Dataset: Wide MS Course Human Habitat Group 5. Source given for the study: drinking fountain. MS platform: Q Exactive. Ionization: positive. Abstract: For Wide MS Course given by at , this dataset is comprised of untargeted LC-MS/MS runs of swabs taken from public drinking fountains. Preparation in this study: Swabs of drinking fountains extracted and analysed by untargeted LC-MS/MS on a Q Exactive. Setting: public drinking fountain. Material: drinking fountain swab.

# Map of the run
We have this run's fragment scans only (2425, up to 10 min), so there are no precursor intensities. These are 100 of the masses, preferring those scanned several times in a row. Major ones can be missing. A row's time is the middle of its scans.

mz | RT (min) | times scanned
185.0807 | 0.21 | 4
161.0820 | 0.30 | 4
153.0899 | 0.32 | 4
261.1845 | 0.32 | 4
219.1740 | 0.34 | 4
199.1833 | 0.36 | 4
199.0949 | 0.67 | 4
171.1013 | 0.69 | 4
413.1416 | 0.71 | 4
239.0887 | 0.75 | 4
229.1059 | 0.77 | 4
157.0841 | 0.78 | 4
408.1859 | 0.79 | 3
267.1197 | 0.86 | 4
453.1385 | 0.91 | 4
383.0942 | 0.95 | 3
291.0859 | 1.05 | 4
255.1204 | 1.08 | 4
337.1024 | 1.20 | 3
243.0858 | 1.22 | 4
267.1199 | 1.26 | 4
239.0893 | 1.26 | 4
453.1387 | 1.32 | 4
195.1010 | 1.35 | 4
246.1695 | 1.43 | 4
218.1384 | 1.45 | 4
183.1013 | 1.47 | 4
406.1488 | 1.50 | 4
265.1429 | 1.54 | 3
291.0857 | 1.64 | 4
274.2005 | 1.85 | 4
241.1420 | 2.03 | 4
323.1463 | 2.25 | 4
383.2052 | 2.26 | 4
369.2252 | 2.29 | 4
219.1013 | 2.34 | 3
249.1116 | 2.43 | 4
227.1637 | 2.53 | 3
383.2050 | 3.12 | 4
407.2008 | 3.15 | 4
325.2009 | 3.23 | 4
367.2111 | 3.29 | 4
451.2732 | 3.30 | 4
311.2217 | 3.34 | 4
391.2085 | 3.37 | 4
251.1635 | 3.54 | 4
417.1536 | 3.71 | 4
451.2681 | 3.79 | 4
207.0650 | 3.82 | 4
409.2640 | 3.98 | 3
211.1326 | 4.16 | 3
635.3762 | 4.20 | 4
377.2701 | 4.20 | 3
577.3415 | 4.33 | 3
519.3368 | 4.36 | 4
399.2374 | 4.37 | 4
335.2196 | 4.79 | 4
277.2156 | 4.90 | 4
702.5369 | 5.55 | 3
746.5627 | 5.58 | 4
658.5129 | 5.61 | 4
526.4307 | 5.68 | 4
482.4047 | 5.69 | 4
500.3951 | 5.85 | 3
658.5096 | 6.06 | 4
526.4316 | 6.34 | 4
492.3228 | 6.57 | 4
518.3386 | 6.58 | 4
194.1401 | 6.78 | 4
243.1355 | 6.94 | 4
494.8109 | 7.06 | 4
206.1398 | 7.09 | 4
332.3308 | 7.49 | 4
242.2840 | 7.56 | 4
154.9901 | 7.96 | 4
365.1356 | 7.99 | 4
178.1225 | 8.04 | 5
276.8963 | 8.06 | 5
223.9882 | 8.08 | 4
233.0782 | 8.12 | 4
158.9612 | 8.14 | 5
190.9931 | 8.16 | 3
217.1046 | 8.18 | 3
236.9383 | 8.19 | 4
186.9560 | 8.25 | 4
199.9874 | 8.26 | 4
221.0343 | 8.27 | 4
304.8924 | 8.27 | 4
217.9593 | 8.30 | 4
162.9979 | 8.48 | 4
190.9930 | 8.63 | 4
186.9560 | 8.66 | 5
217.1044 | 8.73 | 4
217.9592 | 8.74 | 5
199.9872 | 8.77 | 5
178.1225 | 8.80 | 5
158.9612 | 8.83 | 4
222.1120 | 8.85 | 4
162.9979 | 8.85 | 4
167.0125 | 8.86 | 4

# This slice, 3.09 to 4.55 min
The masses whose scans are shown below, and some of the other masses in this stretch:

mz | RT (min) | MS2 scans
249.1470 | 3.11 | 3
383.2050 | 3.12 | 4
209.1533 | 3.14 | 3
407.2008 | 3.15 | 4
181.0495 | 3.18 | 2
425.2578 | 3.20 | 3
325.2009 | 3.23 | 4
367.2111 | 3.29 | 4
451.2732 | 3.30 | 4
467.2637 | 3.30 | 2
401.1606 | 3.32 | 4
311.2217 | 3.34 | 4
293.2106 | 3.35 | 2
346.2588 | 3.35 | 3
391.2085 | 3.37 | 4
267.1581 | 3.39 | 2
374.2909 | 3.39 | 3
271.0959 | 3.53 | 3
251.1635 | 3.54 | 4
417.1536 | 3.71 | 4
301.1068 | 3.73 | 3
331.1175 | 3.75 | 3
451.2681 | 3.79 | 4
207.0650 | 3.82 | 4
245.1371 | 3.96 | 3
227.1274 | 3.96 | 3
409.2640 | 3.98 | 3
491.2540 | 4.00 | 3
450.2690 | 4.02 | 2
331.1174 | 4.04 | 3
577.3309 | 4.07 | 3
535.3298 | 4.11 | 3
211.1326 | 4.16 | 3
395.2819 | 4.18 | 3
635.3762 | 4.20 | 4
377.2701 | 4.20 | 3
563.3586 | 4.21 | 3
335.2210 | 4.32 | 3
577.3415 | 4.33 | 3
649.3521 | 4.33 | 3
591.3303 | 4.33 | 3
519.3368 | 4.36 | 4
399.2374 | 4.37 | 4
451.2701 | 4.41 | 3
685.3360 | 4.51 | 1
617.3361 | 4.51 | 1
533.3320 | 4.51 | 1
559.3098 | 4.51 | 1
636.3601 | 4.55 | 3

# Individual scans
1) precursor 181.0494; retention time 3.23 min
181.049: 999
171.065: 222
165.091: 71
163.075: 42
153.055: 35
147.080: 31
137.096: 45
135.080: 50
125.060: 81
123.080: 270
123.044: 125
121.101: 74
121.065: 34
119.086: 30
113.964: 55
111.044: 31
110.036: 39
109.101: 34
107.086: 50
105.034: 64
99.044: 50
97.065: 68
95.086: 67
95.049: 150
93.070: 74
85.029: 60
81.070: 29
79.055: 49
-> Composition C9H9O4+; not identified further.

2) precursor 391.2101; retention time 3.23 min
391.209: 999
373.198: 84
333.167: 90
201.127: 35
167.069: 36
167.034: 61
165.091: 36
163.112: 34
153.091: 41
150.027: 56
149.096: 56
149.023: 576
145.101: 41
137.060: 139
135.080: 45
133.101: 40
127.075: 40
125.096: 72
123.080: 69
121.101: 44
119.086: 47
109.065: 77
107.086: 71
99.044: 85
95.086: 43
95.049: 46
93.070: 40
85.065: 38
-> Tentative composition C22H31O6+. Confidence 0.60.
Candidates for C22H30O6 [M+H]+, with the chance of each:
  Phomalactone deriv. II, CCCCCCC(C)C=C(C)C=CC(=O)OC1C=CC(=O)OC1C=CC(=O)O 0.14
  none of these 0.86
Peaks:
  85.065 = C5H9O+
  93.070 = C7H9+
  95.049 = C6H7O+
  95.086 = C7H11+
  99.044 = C5H7O2+
  107.086 = C8H11+
  109.065 = C7H9O+
  119.086 = C9H11+
  127.075 = C7H11O2+
  137.060 = C8H9O2+
  145.101 = C11H13+
  149.023 = C8H5O3+
  163.112 = C11H15O+
  165.091 = C10H13O2+
  167.034 = C8H7O4+
  201.127 = C14H17O+
  391.209 = precursor

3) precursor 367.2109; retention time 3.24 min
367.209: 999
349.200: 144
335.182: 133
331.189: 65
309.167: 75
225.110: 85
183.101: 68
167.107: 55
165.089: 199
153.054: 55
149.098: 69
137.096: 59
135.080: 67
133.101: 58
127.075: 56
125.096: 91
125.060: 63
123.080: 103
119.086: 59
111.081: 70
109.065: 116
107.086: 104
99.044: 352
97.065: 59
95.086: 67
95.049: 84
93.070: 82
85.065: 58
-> Precursor loses 2 H2O to 331.189. Low-mass fragments fit 153.054 C8H9O3+, 137.096 C9H13O+, 127.075 C7H11O2+, 125.060 C7H9O2+, 119.086 C9H11+, 111.081 C7H11O+, 109.065 C7H9O+, 107.086 C8H11+, 99.044 C5H7O2+, 97.065 C6H9O+, 95.086 C7H11+, 95.049 C6H7O+, 93.070 C7H9+, 85.065 C5H9O+.

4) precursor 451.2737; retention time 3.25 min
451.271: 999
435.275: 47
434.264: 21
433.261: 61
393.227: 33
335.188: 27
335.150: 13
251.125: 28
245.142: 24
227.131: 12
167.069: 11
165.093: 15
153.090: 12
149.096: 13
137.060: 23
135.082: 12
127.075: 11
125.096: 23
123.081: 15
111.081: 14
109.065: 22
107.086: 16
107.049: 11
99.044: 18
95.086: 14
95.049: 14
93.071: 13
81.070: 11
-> Low-mass fragments fit 127.075 C7H11O2+, 111.081 C7H11O+, 109.065 C7H9O+, 107.086 C8H11+, 107.049 C7H7O+, 99.044 C5H7O2+, 95.086 C7H11+, 95.049 C6H7O+, 81.070 C6H9+.

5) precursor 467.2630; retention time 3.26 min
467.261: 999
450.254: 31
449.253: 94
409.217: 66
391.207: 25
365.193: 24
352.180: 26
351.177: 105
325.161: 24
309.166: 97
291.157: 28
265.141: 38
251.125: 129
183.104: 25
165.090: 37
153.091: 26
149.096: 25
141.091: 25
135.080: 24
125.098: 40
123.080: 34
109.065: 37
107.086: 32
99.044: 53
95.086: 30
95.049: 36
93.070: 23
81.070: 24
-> Precursor loses H2O to 449.253. Low-mass fragments fit 141.091 C8H13O2+, 109.065 C7H9O+, 107.086 C8H11+, 99.044 C5H7O2+, 95.086 C7H11+, 95.049 C6H7O+, 93.070 C7H9+, 81.070 C6H9+.

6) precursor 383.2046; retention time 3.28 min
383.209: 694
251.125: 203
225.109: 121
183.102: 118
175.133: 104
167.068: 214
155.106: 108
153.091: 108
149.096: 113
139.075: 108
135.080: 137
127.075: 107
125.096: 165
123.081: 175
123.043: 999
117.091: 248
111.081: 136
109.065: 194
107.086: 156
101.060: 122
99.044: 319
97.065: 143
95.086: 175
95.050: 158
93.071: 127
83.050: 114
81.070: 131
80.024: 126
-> Low-mass fragments fit 155.106 C9H15O2+, 127.075 C7H11O2+, 117.091 C6H13O2+, 111.081 C7H11O+, 109.065 C7H9O+, 107.086 C8H11+, 101.060 C5H9O2+, 99.044 C5H7O2+, 97.065 C6H9O+, 95.086 C7H11+, 95.050 C6H7O+, 83.050 C5H7O+, 81.070 C6H9+, 80.024 C3H2N3+. Candidate ion formulas, none certain: C18H32NaO7+ 0.25; C14H32N4O6P+ 0.09.

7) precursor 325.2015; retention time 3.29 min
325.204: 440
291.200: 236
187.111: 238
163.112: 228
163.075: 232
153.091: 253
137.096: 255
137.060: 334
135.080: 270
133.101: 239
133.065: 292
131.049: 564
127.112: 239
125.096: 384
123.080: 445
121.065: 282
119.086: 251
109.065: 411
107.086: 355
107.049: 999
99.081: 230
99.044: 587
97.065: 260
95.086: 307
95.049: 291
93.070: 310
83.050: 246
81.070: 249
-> Likely formula C18H28O5 ([M+H]+, ion C18H29O5+). A better scan would help confirm this. Confidence 0.78.
Peaks:
  81.070 = C6H9+
  83.050 = C5H7O+
  93.070 = C7H9+
  95.049 = C6H7O+
  95.086 = C7H11+
  97.065 = C6H9O+
  99.044 = C5H7O2+
  99.081 = C6H11O+
  107.049 = C7H7O+
  107.086 = C8H11+
  109.065 = C7H9O+
  119.086 = C9H11+
  121.065 = C8H9O+
  127.112 = C8H15O+
  131.049 = C9H7O+
  133.065 = C9H9O+
  137.060 = C8H9O2+
  137.096 = C9H13O+
  163.075 = C10H11O2+
  163.112 = C11H15O+
  325.204 = precursor

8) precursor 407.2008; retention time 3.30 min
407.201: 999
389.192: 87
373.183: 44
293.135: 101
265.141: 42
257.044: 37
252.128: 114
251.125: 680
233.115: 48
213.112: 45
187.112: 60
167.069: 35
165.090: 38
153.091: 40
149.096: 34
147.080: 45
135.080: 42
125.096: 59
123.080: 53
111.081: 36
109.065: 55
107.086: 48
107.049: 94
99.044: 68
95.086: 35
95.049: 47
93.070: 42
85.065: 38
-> Low-mass fragments fit 111.081 C7H11O+, 109.065 C7H9O+, 107.086 C8H11+, 107.049 C7H7O+, 99.044 C5H7O2+, 95.086 C7H11+, 95.049 C6H7O+, 93.070 C7H9+, 85.065 C5H9O+.

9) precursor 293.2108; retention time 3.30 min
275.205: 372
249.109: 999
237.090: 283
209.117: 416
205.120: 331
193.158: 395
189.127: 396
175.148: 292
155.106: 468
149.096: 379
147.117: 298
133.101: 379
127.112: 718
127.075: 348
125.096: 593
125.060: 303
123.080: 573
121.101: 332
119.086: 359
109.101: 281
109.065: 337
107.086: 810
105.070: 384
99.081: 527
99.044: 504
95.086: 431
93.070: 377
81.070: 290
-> Composition C18H29O3+; not identified further. Confidence 1.00.
Peaks:
  81.070 = C6H9+
  93.070 = C7H9+
  95.086 = C7H11+
  99.044 = C5H7O2+
  99.081 = C6H11O+
  105.070 = C8H9+
  107.086 = C8H11+
  109.065 = C7H9O+
  109.101 = C8H13+
  119.086 = C9H11+
  125.060 = C7H9O2+
  127.075 = C7H11O2+
  127.112 = C8H15O+
  147.117 = C11H15+
  155.106 = C9H15O2+
  175.148 = C13H19+
  189.127 = C13H17O+
  193.158 = C13H21O+
  209.117 = C12H17O3+ loss of C6H12

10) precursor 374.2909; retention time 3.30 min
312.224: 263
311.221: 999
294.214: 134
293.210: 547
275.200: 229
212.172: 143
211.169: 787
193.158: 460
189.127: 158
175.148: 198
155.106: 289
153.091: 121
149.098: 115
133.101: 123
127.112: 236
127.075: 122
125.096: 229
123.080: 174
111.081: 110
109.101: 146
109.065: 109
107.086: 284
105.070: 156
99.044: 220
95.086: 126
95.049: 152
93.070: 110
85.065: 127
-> Low-mass fragments fit 155.106 C9H15O2+, 127.112 C8H15O+, 127.075 C7H11O2+, 111.081 C7H11O+, 109.101 C8H13+, 109.065 C7H9O+, 107.086 C8H11+, 105.070 C8H9+, 99.044 C5H7O2+, 95.086 C7H11+, 95.049 C6H7O+, 93.070 C7H9+, 85.065 C5H9O+. Candidate ion formulas, none certain: C20H40NO5+ 0.37.

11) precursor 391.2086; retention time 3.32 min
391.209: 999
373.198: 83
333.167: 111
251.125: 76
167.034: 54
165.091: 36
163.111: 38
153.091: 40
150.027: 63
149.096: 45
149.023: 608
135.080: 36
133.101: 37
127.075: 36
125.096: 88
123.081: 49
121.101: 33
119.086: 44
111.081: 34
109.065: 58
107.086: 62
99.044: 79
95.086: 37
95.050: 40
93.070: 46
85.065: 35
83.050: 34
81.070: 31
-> Tentative composition C20H32NaO6+. A better scan would help confirm this. Confidence 0.82.
Peaks:
  81.070 = C6H9+
  83.050 = C5H7O+
  85.065 = C5H9O+
  93.070 = C7H9+
  95.050 = C6H7O+
  95.086 = C7H11+
  99.044 = C5H7O2+
  107.086 = C8H11+
  109.065 = C7H9O+
  111.081 = C7H11O+
  119.086 = C9H11+
  127.075 = C7H11O2+
  149.023 = C8H5O3+
  163.111 = C11H15O+
  165.091 = C10H13O2+
  167.034 = C8H7O4+
  251.125 = C12H20NaO4+
  333.167 = C17H26NaO5+ loss of C3H6O
  373.198 = C20H30NaO5+ loss of H2O
  391.209 = precursor

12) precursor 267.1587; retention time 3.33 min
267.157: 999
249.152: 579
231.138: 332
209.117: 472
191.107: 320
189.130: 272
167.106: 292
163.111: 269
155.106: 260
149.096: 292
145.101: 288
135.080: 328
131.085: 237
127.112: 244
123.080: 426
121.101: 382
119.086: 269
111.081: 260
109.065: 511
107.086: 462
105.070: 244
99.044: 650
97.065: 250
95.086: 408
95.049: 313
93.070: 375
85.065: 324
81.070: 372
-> Precursor loses 2 H2O to 231.138. Low-mass fragments fit 163.111 C11H15O+, 155.106 C9H15O2+, 145.101 C11H13+, 131.085 C10H11+, 127.112 C8H15O+, 119.086 C9H11+, 111.081 C7H11O+, 109.065 C7H9O+, 107.086 C8H11+, 105.070 C8H9+, 99.044 C5H7O2+, 97.065 C6H9O+, 95.086 C7H11+, 95.049 C6H7O+, 93.070 C7H9+, 85.065 C5H9O+, 81.070 C6H9+.

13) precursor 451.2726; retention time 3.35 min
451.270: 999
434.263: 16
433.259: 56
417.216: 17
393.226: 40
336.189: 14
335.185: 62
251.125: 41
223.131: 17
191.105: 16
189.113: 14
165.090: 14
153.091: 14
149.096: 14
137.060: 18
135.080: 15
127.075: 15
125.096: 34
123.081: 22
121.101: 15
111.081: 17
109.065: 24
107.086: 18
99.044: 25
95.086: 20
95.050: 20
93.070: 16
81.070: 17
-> Low-mass fragments fit 127.075 C7H11O2+, 111.081 C7H11O+, 109.065 C7H9O+, 107.086 C8H11+, 99.044 C5H7O2+, 95.086 C7H11+, 95.050 C6H7O+, 93.070 C7H9+, 81.070 C6H9+.

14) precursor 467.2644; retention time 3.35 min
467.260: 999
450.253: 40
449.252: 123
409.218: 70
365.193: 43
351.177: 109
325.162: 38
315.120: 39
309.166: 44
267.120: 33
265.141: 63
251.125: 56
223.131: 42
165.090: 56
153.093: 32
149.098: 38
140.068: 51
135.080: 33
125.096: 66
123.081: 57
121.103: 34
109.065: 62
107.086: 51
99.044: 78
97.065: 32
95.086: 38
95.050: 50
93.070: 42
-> Low-mass fragments fit 109.065 C7H9O+, 107.086 C8H11+, 99.044 C5H7O2+, 97.065 C6H9O+, 95.086 C7H11+, 95.050 C6H7O+, 93.070 C7H9+.

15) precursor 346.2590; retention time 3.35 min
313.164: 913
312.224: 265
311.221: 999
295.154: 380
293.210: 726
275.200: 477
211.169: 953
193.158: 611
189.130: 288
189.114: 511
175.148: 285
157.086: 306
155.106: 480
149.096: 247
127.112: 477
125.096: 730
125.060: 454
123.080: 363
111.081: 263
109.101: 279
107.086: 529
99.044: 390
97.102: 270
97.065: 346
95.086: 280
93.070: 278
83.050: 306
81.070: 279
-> Tentative composition C18H36NO5+. Confidence 0.78.
Peaks:
  81.070 = C6H9+
  83.050 = C5H7O+
  93.070 = C7H9+
  95.086 = C7H11+
  97.065 = C6H9O+
  97.102 = C7H13+
  99.044 = C5H7O2+
  107.086 = C8H11+
  109.101 = C8H13+
  111.081 = C7H11O+
  125.060 = C7H9O2+
  127.112 = C8H15O+
  155.106 = C9H15O2+
  157.086 = C8H13O3+
  175.148 = C13H19+
  189.114 = C12H15NO+•
  211.169 = C13H23O2+
  275.200 = C18H27O2+
  293.210 = C18H29O3+ loss of 2 H2O + NH3
  311.221 = C18H31O4+ loss of H2O + NH3

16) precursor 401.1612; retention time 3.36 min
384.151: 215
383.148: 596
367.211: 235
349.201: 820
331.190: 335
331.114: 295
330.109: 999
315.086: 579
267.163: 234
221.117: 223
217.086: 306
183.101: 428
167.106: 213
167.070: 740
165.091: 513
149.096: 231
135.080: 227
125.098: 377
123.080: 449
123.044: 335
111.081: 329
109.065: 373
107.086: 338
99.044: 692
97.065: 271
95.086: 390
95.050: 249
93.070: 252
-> Tentative composition C22H25O7+. Confidence 0.57.
Peaks:
  93.070 = C7H9+
  95.050 = C6H7O+
  95.086 = C7H11+
  97.065 = C6H9O+
  99.044 = C5H7O2+
  107.086 = C8H11+
  109.065 = C7H9O+
  111.081 = C7H11O+
  123.044 = C7H7O2+
  165.091 = C10H13O2+
  167.070 = C9H11O3+
  167.106 = C10H15O2+
  183.101 = C10H15O3+
  217.086 = C13H13O3+
  221.117 = C13H17O3+
  315.086 = C17H15O6+ loss of C5H10O
  330.109 = C18H18O6+•
  383.148 = C22H23O6+ loss of H2O

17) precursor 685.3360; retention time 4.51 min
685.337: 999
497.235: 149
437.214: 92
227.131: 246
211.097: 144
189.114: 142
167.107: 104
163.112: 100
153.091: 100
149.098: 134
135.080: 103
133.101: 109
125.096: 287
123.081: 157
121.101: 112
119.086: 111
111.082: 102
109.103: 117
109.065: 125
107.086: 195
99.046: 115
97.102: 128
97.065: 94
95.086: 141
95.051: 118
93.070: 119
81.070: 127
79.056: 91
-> Likely formula C32H54O14 ([M+Na]+, ion C32H54NaO14+). This ion alone may not settle the call. Confidence 0.83.
Peaks:
  81.070 = C6H9+
  93.070 = C7H9+
  95.086 = C7H11+
  97.065 = C6H9O+
  97.102 = C7H13+
  107.086 = C8H11+
  109.065 = C7H9O+
  119.086 = C9H11+
  163.112 = C11H15O+
  167.107 = C10H15O2+
  211.097 = C11H15O4+
  437.214 = C21H34NaO8+
  497.235 = C23H38NaO10+
  685.337 = precursor

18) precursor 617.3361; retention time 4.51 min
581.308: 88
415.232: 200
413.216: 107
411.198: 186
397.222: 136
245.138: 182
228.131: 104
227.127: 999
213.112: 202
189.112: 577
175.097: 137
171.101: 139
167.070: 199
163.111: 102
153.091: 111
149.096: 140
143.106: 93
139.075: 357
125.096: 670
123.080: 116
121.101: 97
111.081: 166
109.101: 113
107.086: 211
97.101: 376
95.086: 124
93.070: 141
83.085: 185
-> Low-mass fragments fit 171.101 C9H15O3+, 163.111 C11H15O+, 143.106 C8H15O2+, 111.081 C7H11O+, 109.101 C8H13+, 107.086 C8H11+, 97.101 C7H13+, 95.086 C7H11+, 93.070 C7H9+, 83.085 C6H11+.

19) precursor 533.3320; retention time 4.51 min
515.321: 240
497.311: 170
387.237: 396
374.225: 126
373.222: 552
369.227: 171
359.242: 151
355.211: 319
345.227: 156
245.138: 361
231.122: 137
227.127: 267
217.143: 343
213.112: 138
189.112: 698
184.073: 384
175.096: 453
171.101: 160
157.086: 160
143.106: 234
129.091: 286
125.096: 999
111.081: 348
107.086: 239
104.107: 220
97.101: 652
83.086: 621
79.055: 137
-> Precursor loses H2O to 515.321, 2 H2O to 497.311. Low-mass fragments fit 171.101 C9H15O3+, 157.086 C8H13O3+, 143.106 C8H15O2+, 129.091 C7H13O2+, 111.081 C7H11O+, 107.086 C8H11+, 104.107 C5H14NO+, 97.101 C7H13+, 83.086 C6H11+, 79.055 C6H7+. Commonly read as 104.107 (choline), though other structures fit. Candidate ion formulas, none certain: C28H45N4O6+ 0.13.

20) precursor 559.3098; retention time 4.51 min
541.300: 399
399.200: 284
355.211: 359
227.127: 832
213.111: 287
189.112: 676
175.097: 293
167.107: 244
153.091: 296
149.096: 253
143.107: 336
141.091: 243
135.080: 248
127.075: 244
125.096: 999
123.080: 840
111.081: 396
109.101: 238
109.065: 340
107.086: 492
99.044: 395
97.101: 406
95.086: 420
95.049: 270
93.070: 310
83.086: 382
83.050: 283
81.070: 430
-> Precursor loses H2O to 541.300. Candidate ion formulas, none certain: C28H47O11+ 0.86. If right, neutral C28H46O11, [M+H]+. Assuming C28H47O11+: assigned product ions: 541.300 C28H45O10+, 399.200 C20H31O8+, 355.211 C19H31O6+, 227.127 C12H19O4+, 213.111 C11H17O4+, 189.112 C9H17O4+, 167.107 C10H15O2+, 143.107 C8H15O2+, 141.091 C8H13O2+, 127.075 C7H11O2+, 111.081 C7H11O+, 109.101 C8H13+, 109.065 C7H9O+, 107.086 C8H11+, 99.044 C5H7O2+, 97.101 C7H13+, 95.086 C7H11+, 95.049 C6H7O+, 93.070 C7H9+, 83.086 C6H11+, 83.050 C5H7O+, 81.070 C6H9+.

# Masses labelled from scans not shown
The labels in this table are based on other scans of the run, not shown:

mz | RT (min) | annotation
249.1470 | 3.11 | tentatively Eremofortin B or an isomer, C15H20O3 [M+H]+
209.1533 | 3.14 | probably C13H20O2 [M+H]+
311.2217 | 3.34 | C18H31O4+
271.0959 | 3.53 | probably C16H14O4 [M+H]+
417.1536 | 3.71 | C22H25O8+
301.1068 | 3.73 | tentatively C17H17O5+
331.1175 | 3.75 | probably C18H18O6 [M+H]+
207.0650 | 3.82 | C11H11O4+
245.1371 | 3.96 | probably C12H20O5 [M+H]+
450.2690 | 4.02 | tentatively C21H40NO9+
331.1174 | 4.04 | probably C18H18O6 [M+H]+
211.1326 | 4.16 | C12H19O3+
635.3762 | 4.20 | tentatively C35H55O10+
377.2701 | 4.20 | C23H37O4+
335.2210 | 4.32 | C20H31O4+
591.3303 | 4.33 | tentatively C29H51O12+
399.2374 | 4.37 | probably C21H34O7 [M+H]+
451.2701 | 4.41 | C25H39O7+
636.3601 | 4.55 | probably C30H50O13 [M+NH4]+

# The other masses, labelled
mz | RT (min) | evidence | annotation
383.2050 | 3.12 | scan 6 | unassigned
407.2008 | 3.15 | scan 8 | unassigned
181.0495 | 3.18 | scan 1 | probably C9H9O4+
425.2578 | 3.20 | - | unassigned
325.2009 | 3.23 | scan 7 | probably C18H28O5 [M+H]+
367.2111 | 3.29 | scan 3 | unassigned
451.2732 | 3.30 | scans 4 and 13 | unassigned
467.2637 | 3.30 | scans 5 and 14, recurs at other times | unassigned (perhaps background, or a peak's tail)
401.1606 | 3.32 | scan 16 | tentatively C22H25O7+
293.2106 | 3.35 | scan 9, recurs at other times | C18H29O3+ (perhaps background, or a peak's tail)
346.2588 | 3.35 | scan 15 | tentatively C18H36NO5+
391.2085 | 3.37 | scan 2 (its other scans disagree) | tentatively C22H31O6+
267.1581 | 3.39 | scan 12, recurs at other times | unassigned (perhaps background, or a peak's tail)
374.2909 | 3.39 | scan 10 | unassigned
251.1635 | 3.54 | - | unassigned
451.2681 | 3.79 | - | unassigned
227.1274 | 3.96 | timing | probably [M+H-H2O]+ of the molecule that gives 245.1371 (C12H20O5)
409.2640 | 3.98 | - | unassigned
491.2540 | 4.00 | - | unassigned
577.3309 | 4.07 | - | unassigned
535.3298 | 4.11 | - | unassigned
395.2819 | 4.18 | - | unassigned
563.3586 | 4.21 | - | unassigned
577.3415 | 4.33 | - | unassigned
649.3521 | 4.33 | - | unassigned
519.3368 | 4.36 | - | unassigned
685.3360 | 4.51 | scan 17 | probably C32H54O14 [M+Na]+
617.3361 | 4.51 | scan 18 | unassigned
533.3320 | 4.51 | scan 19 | unassigned
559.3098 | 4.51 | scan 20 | unassigned

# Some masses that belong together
- At 3.96 min, 2 masses probably come from one molecule, C12H20O5: 245.1371 [M+H]+ and 227.1274 [M+H-H2O]+.